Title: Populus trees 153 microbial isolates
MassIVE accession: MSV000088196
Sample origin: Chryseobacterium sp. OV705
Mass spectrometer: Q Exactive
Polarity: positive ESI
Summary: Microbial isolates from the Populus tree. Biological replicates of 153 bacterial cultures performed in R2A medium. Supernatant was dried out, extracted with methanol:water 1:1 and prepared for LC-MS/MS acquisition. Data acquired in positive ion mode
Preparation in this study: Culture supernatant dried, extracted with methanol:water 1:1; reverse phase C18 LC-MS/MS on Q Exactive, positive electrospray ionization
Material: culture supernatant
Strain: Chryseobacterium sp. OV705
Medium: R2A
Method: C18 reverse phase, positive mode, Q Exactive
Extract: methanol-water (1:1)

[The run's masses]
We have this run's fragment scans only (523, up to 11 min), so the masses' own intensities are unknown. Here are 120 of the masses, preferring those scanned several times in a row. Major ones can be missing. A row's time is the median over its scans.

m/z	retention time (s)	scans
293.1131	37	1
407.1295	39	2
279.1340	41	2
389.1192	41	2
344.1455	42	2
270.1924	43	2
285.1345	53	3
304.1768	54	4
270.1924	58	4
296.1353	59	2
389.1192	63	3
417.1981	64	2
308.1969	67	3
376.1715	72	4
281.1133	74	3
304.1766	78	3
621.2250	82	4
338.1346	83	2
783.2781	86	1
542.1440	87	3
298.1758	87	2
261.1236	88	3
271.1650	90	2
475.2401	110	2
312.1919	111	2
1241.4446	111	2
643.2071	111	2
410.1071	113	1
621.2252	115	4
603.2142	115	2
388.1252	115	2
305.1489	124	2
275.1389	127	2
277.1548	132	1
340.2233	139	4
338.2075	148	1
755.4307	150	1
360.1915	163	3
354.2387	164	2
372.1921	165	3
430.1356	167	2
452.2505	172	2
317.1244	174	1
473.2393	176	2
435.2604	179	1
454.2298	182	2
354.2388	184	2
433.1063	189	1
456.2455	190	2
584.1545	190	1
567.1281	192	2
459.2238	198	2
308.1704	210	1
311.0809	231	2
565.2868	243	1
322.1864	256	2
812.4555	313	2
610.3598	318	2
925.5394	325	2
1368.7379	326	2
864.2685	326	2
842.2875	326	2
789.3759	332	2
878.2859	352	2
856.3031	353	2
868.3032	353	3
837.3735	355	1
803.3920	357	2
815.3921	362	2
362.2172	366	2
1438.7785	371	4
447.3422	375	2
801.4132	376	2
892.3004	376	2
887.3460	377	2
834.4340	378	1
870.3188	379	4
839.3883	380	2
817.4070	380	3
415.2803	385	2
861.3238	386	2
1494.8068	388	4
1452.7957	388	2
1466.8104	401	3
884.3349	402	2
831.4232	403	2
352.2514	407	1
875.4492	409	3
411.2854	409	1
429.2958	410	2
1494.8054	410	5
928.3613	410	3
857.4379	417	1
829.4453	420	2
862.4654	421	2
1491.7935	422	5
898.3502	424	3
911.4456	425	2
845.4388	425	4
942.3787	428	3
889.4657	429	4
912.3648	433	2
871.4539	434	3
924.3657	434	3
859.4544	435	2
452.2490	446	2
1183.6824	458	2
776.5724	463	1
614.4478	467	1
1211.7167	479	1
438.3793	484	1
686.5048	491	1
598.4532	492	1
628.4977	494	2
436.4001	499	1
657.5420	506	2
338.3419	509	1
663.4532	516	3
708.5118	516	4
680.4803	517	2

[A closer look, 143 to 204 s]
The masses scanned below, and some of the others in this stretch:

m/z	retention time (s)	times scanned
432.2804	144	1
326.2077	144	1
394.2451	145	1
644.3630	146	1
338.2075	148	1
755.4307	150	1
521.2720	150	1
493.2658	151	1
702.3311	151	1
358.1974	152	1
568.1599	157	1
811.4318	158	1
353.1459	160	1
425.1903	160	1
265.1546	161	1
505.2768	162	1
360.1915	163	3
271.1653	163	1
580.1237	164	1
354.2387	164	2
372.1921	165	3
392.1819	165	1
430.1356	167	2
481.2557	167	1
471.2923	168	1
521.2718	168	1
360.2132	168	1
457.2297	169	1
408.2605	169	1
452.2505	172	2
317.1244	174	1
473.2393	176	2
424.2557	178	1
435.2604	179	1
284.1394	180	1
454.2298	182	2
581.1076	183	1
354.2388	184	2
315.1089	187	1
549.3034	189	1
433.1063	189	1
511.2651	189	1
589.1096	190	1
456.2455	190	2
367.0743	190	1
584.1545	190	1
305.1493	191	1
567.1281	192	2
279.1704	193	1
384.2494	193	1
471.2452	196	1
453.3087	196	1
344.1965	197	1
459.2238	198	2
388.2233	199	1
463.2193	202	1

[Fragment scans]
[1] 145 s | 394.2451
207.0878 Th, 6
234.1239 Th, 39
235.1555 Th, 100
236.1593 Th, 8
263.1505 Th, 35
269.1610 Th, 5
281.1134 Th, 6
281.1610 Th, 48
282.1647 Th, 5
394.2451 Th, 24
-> No confident match or formula.

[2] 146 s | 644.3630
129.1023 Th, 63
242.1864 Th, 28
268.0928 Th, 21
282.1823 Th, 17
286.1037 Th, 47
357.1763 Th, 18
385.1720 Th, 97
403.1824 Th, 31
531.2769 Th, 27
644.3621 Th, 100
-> Tentative composition C28H50N7O10+. This scan alone may not settle the call.
Fragment ions: 129.1023 C6H13N2O+; 242.1864 C12H24N3O2+; 268.0928 C11H14N3O5+; 282.1823 C14H24N3O3+; 286.1037 C11H16N3O6+; 385.1720 C16H25N4O7+; 403.1824 C16H27N4O8+; 531.2769 C22H39N6O9+; 644.3621 C28H50N7O10+ (precursor)

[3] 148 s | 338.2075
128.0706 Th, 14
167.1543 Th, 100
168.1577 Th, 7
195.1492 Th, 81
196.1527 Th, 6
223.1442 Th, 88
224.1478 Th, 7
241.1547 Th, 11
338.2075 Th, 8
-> Ion C17H28N3O4+, likely [M+H]+ of C17H27N3O4; structure open.
Fragment ions: 128.0706 C6H10NO2+; 167.1543 C10H19N2+; 195.1492 C11H19N2O+; 223.1442 C12H19N2O2+; 241.1547 C12H21N2O3+ (loss of C5H7NO); 338.2075 C17H28N3O4+ (precursor)

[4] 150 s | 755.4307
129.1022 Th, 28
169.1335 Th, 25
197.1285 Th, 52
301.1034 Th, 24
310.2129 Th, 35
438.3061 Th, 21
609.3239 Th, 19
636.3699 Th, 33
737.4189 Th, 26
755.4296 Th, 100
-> Tentative composition C34H59N8O11+.
Fragment ions: 129.1022 C6H13N2O+; 169.1335 C9H17N2O+; 197.1285 C10H17N2O2+; 301.1034 C12H17N2O7+; 310.2129 C16H28N3O3+; 609.3239 C28H45N6O9+; 737.4189 C34H57N8O10+ (loss of H2O); 755.4296 C34H59N8O11+ (precursor)

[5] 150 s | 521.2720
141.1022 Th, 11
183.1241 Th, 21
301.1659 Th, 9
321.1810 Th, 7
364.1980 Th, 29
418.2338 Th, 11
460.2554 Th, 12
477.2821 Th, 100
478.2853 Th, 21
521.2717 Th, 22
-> Tentative composition C24H37N6O7+.
Fragment ions: 141.1022 C7H13N2O+; 183.1241 C8H15N4O+; 321.1810 C17H25N2O4+; 364.1980 C17H26N5O4+; 418.2338 C22H32N3O5+; 460.2554 C23H34N5O5+ (loss of CH3NO2); 477.2821 C23H37N6O5+ (loss of CO2); 521.2717 C24H37N6O7+ (precursor)

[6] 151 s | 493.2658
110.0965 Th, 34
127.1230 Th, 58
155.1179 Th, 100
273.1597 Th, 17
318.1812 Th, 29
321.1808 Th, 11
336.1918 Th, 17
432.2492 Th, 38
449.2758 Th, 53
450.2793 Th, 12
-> Candidate ion formulas, none certain: C24H37N4O7+, score 0.30. Losses from the precursor: CO2 to 449.2758. Small ions: 155.1179 C8H15N2O+, 127.1230 C7H15N2+, 110.0965 C7H12N+.

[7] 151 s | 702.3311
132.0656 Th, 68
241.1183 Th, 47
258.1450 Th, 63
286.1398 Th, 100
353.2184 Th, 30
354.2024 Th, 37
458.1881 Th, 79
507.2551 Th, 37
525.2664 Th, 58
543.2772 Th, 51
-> Ion C29H48N7O13+, likely [M+H]+ of C29H47N7O13; structure open.
Fragment ions: 132.0656 C5H10NO3+; 241.1183 C11H17N2O4+; 258.1450 C11H20N3O4+; 286.1398 C12H20N3O5+; 354.2024 C17H28N3O5+

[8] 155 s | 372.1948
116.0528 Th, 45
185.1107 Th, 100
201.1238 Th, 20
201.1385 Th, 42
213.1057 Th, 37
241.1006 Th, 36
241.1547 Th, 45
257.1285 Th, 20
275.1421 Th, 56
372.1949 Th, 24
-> Ion C17H30N3O4S+, likely [M+H]+ of C17H29N3O4S; structure open. This scan alone may not settle the call.
Fragment ions: 116.0528 C5H10NS+; 185.1107 C9H17N2S+; 201.1238 C9H17N2O3+; 201.1385 C13H17N2+; 213.1057 C10H17N2OS+; 241.1006 C11H17N2O2S+; 241.1547 C12H21N2O3+; 257.1285 C15H17N2O2+; 275.1421 C12H23N2O3S+ (loss of C5H7NO); 372.1949 C17H30N3O4S+ (precursor)

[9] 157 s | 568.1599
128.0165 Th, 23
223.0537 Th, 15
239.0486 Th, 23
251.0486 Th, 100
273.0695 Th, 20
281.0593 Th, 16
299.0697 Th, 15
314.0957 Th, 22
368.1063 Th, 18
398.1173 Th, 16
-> Candidate ion formulas, none certain: C24H30N3O11S+, score 0.36.

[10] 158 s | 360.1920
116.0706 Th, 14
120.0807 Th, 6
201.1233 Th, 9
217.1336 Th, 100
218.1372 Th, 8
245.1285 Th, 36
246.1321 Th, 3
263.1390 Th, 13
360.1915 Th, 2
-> [M+H]+ of C19H25N3O4; probably Pro-Phe-Pro, O=C(NC(Cc1ccccc1)C(=O)N1CCCC1C(=O)O)C1CCCN1 or a near isomer.
Fragment ions: 116.0706 C5H10NO2+; 120.0807 C8H10N+; 201.1233 C9H17N2O3+; 217.1336 C13H17N2O+; 245.1285 C14H17N2O2+; 263.1390 C14H19N2O3+ (loss of C5H7NO); 360.1915 C19H26N3O4+ (precursor)

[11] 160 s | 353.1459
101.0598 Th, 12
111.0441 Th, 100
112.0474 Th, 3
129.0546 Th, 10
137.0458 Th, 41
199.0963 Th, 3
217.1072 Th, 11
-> Tentative composition C15H21N4O6+.
Fragment ions: 101.0598 C5H9O2+; 111.0441 C6H7O2+; 129.0546 C6H9O3+; 137.0458 C5H5N4O+; 217.1072 C10H17O5+

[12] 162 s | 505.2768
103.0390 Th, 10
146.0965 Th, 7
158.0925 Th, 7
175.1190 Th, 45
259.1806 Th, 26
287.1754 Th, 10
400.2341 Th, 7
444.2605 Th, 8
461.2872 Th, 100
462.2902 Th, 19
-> Ion C24H37N6O6+, likely [M+H]+ of C24H36N6O6; structure open.
Fragment ions: 103.0390 C4H7O3+; 146.0965 C10H12N+; 158.0925 C6H12N3O2+; 175.1190 C6H15N4O2+; 259.1806 C16H23N2O+; 287.1754 C17H23N2O2+; 400.2341 C21H30N5O3+; 444.2605 C23H34N5O4+ (loss of CH3NO2); 461.2872 C23H37N6O4+ (loss of CO2)

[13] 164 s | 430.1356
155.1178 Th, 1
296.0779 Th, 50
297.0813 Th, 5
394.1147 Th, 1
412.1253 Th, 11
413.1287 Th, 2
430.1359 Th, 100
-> [M+H]+ of C19H19N5O7; best candidate, uncertain: O=c1[nH]c(=O)c2nc(-c3c[nH]c4ccccc34)c(=O)n(CC(O)C(O)C(O)CO)c2[nH]1.
Candidates for C19H19N5O7 [M+H]+, with the chance of each: 63% O=c1[nH]c(=O)c2nc(-c3c[nH]c4ccccc34)c(=O)n(CC(O)C(O)C(O)CO)c2[nH]1; 37% not listed
Fragment ions: 412.1253 C19H18N5O6+ (loss of H2O); 430.1359 C19H20N5O7+ (precursor)

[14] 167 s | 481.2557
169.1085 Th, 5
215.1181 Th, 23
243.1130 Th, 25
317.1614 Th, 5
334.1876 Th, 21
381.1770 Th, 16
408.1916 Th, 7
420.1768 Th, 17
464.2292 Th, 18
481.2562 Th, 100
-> Tentative composition C25H33N6O4+.
Fragment ions: 169.1085 C7H13N4O+; 215.1181 C13H15N2O+; 243.1130 C14H15N2O2+; 317.1614 C16H21N4O3+; 334.1876 C16H24N5O3+; 408.1916 C23H26N3O4+ (loss of C2H7N3); 464.2292 C25H30N5O4+ (loss of NH3); 481.2562 C25H33N6O4+ (precursor)

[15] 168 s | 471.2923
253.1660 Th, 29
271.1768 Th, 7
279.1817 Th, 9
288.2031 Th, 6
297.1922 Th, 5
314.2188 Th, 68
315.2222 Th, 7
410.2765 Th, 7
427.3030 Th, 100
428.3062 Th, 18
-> Losses from the precursor: CO2 to 427.3030.

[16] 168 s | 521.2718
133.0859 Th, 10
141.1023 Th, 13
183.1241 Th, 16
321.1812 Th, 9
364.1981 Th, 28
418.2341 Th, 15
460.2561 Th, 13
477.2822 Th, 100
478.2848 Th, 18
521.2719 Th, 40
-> Tentative composition C24H37N6O7+.
Fragment ions: 141.1023 C7H13N2O+; 183.1241 C8H15N4O+; 321.1812 C17H25N2O4+; 364.1981 C17H26N5O4+; 418.2341 C22H32N3O5+; 460.2561 C23H34N5O5+ (loss of CH3NO2); 477.2822 C23H37N6O5+ (loss of CO2); 521.2719 C24H37N6O7+ (precursor)

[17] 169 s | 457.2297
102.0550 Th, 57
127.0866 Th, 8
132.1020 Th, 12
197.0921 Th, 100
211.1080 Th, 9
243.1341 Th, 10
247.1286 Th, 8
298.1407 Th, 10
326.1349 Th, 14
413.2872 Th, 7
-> Ion C20H33N4O8+, likely [M+H]+ of C20H32N4O8; structure open.
Fragment ions: 102.0550 C4H8NO2+; 127.0866 C6H11N2O+; 132.1020 C6H14NO2+; 197.0921 C9H13N2O3+; 211.1080 C10H15N2O3+; 243.1341 C11H19N2O4+; 247.1286 C10H19N2O5+; 298.1407 C13H20N3O5+; 326.1349 C14H20N3O6+

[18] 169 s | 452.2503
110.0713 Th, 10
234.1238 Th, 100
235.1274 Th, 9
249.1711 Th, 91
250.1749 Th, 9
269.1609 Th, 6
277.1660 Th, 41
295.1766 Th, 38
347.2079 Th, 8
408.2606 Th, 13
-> Tentative composition C21H34N5O6+.
Fragment ions: 110.0713 C5H8N3+; 234.1238 C12H16N3O2+; 249.1711 C13H21N4O+; 269.1609 C12H21N4O3+; 277.1660 C14H21N4O2+; 295.1766 C14H23N4O3+; 347.2079 C18H27N4O3+; 408.2606 C20H34N5O4+ (loss of CO2)

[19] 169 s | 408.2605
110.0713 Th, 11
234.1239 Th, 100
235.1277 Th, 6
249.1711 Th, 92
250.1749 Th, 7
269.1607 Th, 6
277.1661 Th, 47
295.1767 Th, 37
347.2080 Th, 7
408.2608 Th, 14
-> Ion C20H34N5O4+, likely [M+H]+ of C20H33N5O4; structure open.
Fragment ions: 110.0713 C5H8N3+; 234.1239 C12H16N3O2+; 249.1711 C13H21N4O+; 269.1607 C12H21N4O3+; 277.1661 C14H21N4O2+; 295.1767 C14H23N4O3+; 347.2080 C18H27N4O3+ (loss of C2H7NO); 408.2608 C20H34N5O4+ (precursor)

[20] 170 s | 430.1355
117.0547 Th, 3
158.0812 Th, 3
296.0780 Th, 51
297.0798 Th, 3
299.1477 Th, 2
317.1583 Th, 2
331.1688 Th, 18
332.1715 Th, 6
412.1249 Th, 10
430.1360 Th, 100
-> [M+H]+ of C19H19N5O7; best candidate, uncertain: O=c1[nH]c(=O)c2nc(-c3c[nH]c4ccccc34)c(=O)n(CC(O)C(O)C(O)CO)c2[nH]1. Likely class: Pteridines and derivatives.
Candidates for C19H19N5O7 [M+H]+, with the chance of each: 55% O=c1[nH]c(=O)c2nc(-c3c[nH]c4ccccc34)c(=O)n(CC(O)C(O)C(O)CO)c2[nH]1; 45% not listed
Fragment ions: 117.0547 C5H9O3+; 158.0812 C7H12NO3+; 296.0780 C14H10N5O3+; 412.1249 C19H18N5O6+ (loss of H2O); 430.1360 C19H20N5O7+ (precursor)

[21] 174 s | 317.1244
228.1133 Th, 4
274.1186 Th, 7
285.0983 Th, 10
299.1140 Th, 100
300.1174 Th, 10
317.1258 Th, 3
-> Ion C15H17N4O4+, likely [M+H]+ of C15H16N4O4; structure open.
Fragment ions: 274.1186 C14H16N3O3+ (loss of HNCO); 285.0983 C14H13N4O3+ (loss of CH4O); 299.1140 C15H15N4O3+ (loss of H2O); 317.1258 C15H17N4O4+ (precursor)

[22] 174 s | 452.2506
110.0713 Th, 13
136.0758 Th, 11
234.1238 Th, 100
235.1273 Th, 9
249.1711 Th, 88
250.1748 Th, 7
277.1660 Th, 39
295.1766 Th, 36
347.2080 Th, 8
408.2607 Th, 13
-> Tentative composition C21H34N5O6+.
Fragment ions: 110.0713 C5H8N3+; 136.0758 C8H10NO+; 234.1238 C12H16N3O2+; 249.1711 C13H21N4O+; 277.1660 C14H21N4O2+; 295.1766 C14H23N4O3+; 347.2080 C18H27N4O3+; 408.2607 C20H34N5O4+ (loss of CO2)

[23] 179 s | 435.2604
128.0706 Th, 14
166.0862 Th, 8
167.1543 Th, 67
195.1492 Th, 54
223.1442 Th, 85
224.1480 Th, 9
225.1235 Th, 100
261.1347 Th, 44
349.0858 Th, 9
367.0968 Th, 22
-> Ion C22H35N4O5+, likely [M+H]+ of C22H34N4O5; structure open.
Fragment ions: 128.0706 C6H10NO2+; 166.0862 C9H12NO2+; 167.1543 C10H19N2+; 195.1492 C11H19N2O+; 223.1442 C12H19N2O2+; 225.1235 C11H17N2O3+; 261.1347 C13H17N4O2+

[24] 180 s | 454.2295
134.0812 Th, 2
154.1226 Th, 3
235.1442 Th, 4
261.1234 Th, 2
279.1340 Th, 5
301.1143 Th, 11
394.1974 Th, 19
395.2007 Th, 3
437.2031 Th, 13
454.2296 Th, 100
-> Losses from the precursor: NH3 to 437.2031. Small ions: 154.1226 C9H16NO+, 134.0812 C5H12NO3+.

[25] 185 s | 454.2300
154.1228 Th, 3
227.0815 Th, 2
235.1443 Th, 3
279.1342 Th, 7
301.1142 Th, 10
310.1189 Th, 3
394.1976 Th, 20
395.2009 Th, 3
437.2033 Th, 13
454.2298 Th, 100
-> Losses from the precursor: NH3 to 437.2033. Small ions: 154.1228 C9H16NO+.

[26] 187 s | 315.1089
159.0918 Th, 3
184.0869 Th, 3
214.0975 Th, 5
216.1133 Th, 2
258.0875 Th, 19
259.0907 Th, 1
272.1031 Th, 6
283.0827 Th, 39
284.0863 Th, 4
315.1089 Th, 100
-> Ion C15H15N4O4+, likely [M+H]+ of C15H14N4O4; structure open.
Fragment ions: 159.0918 C10H11N2+; 184.0869 C11H10N3+; 214.0975 C12H12N3O+; 216.1133 C12H14N3O+ (loss of C3HNO3); 258.0875 C13H12N3O3+ (loss of C2H3NO); 272.1031 C14H14N3O3+ (loss of HNCO); 283.0827 C14H11N4O3+ (loss of CH4O); 315.1089 C15H15N4O4+ (precursor)

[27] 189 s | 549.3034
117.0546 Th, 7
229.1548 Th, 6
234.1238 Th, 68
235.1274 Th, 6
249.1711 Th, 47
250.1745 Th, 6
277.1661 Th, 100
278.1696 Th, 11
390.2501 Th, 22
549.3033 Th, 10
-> Tentative composition C26H41N6O7+. This scan alone may not settle the call.
Fragment ions: 117.0546 C5H9O3+; 229.1548 C11H21N2O3+; 234.1238 C12H16N3O2+; 249.1711 C13H21N4O+; 277.1661 C14H21N4O2+; 549.3033 C26H41N6O7+ (precursor)

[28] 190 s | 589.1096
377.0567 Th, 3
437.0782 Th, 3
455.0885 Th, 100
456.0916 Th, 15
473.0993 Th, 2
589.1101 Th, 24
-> Candidate ion formulas, none certain: C29H21N2O12+, score 0.16; C27H26O13P+, score 0.12.

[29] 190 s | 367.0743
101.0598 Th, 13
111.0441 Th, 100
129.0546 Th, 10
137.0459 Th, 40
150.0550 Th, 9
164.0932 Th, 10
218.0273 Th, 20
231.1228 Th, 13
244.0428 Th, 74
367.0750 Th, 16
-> Candidate ion formulas, none certain: C14H16ClN6O2S+, score 0.21. Small ions: 164.0932 C7H10N5+, 137.0459 C5H5N4O+, 129.0546 C6H9O3+, 111.0441 C6H7O2+, 101.0598 C5H9O2+.

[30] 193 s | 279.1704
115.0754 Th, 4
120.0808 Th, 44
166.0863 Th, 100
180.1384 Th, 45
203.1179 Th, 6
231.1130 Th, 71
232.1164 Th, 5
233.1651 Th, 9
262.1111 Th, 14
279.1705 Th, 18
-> [M+H]+ of C15H22N2O3; a weak lead is H-Leu-Phe-OH, CC(C)CC(N)C(=O)NC(Cc1ccccc1)C(=O)O or something close to it.
Fragment ions: 115.0754 C6H11O2+; 120.0808 C8H10N+; 166.0863 C9H12NO2+; 180.1384 C11H18NO+ (loss of C4H5NO2); 203.1179 C12H15N2O+ (loss of C3H8O2); 231.1130 C13H15N2O2+; 233.1651 C14H21N2O+ (loss of CH2O2); 279.1705 C15H23N2O3+ (precursor)

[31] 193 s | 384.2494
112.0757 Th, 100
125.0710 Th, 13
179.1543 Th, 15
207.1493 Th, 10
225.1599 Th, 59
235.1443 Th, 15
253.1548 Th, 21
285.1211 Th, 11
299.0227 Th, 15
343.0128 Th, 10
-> Ion C19H34N3O5+, likely [M+H]+ of C19H33N3O5; structure open.
Fragment ions: 112.0757 C6H10NO+; 125.0710 C6H9N2O+; 179.1543 C11H19N2+; 207.1493 C12H19N2O+; 225.1599 C12H21N2O2+; 235.1443 C13H19N2O2+; 253.1548 C13H21N2O3+

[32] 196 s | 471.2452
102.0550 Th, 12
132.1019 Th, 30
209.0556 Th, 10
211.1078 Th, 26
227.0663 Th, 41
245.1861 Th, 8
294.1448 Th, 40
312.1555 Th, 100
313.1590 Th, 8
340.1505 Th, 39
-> Tentative composition C21H35N4O8+.
Fragment ions: 102.0550 C4H8NO2+; 132.1019 C6H14NO2+; 209.0556 C9H9N2O4+; 211.1078 C10H15N2O3+; 227.0663 C9H11N2O5+; 245.1861 C12H25N2O3+; 294.1448 C14H20N3O4+; 312.1555 C14H22N3O5+; 340.1505 C15H22N3O6+

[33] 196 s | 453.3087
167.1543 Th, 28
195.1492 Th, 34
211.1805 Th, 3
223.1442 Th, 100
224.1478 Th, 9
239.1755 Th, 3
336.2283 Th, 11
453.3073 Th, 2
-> Ion C23H41N4O5+, likely [M+H]+ of C23H40N4O5; structure open.
Fragment ions: 167.1543 C10H19N2+; 195.1492 C11H19N2O+; 223.1442 C12H19N2O2+; 336.2283 C18H30N3O3+; 453.3073 C23H41N4O5+ (precursor)

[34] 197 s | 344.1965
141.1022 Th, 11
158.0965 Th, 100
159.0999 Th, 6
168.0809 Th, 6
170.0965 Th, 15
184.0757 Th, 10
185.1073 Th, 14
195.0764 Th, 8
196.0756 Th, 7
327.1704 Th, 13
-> Ion C19H26N3O3+, likely [M+H]+ of C19H25N3O3; structure open.
Candidates for C19H25N3O3 [M+H]+, with the chance of each: 11% CCC(C)C(NC(=O)C1Cc2c([nH]c3ccccc23)C(C)N1)C(=O)O (in silico); 3% CC(C)CC(NC(=O)C1Cc2c([nH]c3ccccc23)C(C)N1)C(=O)O (in silico); 86% not listed
Fragment ions: 141.1022 C7H13N2O+; 158.0965 C11H12N+; 168.0809 C12H10N+; 170.0965 C12H12N+; 184.0757 C12H10NO+; 185.1073 C12H13N2+; 195.0764 C9H11N2O3+; 196.0756 C13H10NO+; 327.1704 C19H23N2O3+ (loss of NH3)

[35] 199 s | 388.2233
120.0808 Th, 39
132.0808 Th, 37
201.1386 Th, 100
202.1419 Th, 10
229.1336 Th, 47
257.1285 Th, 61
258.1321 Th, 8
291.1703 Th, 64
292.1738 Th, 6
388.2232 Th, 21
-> Ion C21H30N3O4+, likely [M+H]+ of C21H29N3O4; structure open.
Fragment ions: 120.0808 C8H10N+; 132.0808 C9H10N+; 201.1386 C13H17N2+; 229.1336 C14H17N2O+; 257.1285 C15H17N2O2+; 291.1703 C16H23N2O3+ (loss of C5H7NO); 388.2232 C21H30N3O4+ (precursor)

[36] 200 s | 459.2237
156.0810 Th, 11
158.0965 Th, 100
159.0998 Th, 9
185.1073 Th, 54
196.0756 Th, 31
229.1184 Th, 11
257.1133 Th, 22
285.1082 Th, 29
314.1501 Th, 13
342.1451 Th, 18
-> Ion C23H31N4O6+, likely [M+H]+ of C23H30N4O6; structure open.
Fragment ions: 156.0810 C11H10N+; 158.0965 C11H12N+; 185.1073 C12H13N2+; 196.0756 C13H10NO+; 229.1184 C10H17N2O4+; 257.1133 C11H17N2O5+; 285.1082 C12H17N2O6+; 314.1501 C17H20N3O3+; 342.1451 C18H20N3O4+

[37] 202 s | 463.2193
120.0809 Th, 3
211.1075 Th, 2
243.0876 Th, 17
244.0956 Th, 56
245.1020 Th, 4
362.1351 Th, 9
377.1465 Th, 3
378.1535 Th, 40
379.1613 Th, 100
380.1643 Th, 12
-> Candidate ion formulas, none certain: C22H31N4O7+, score 0.21.

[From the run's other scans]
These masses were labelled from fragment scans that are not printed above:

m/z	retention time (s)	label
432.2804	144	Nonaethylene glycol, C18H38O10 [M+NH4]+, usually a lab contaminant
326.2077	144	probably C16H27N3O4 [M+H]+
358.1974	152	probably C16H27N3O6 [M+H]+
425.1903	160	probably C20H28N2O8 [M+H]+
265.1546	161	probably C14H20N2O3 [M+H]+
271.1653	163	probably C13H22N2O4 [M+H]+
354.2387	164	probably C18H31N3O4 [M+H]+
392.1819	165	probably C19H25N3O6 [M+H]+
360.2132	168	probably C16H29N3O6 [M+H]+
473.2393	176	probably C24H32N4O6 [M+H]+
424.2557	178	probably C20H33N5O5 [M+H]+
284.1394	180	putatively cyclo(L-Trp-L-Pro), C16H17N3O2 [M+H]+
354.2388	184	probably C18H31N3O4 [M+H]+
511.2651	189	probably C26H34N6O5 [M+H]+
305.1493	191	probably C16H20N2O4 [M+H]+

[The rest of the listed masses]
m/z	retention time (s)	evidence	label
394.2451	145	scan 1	unknown
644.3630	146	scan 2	tentatively C28H50N7O10+
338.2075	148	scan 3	probably C17H27N3O4 [M+H]+
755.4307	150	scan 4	tentatively C34H59N8O11+
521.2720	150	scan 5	tentatively C24H37N6O7+
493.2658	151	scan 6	unknown
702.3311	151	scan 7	probably C29H47N7O13 [M+H]+
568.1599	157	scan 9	unknown
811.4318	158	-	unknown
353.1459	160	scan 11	tentatively C15H21N4O6+
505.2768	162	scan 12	probably C24H36N6O6 [M+H]+
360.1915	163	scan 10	likely Pro-Phe-Pro or an isomer, C19H25N3O4 [M+H]+
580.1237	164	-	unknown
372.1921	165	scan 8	probably C17H29N3O4S [M+H]+
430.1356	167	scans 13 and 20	tentatively O=c1[nH]c(=O)c2nc(-c3c[nH]c4ccccc34)c(=O)n(CC(O)C(O)C(O)CO)c2[nH]1, C19H19N5O7 [M+H]+
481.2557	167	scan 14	tentatively C25H33N6O4+
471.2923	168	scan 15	unknown
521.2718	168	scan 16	tentatively C24H37N6O7+
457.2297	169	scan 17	probably C20H32N4O8 [M+H]+
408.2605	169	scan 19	probably C20H33N5O4 [M+H]+
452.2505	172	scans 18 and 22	tentatively C21H34N5O6+
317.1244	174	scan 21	probably C15H16N4O4 [M+H]+
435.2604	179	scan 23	probably C22H34N4O5 [M+H]+
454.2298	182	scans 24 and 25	unknown
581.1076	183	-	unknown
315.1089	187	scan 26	probably C15H14N4O4 [M+H]+
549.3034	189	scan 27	tentatively C26H41N6O7+
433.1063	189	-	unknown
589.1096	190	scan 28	unknown
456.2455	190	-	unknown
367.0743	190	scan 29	unknown
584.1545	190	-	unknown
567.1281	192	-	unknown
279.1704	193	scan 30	tentatively H-Leu-Phe-OH or an isomer, C15H22N2O3 [M+H]+
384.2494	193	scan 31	probably C19H33N3O5 [M+H]+
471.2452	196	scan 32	tentatively C21H35N4O8+
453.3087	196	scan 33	probably C23H40N4O5 [M+H]+
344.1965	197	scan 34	probably C19H25N3O3 [M+H]+
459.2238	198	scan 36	probably C23H30N4O6 [M+H]+
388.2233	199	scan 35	probably C21H29N3O4 [M+H]+
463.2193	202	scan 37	unknown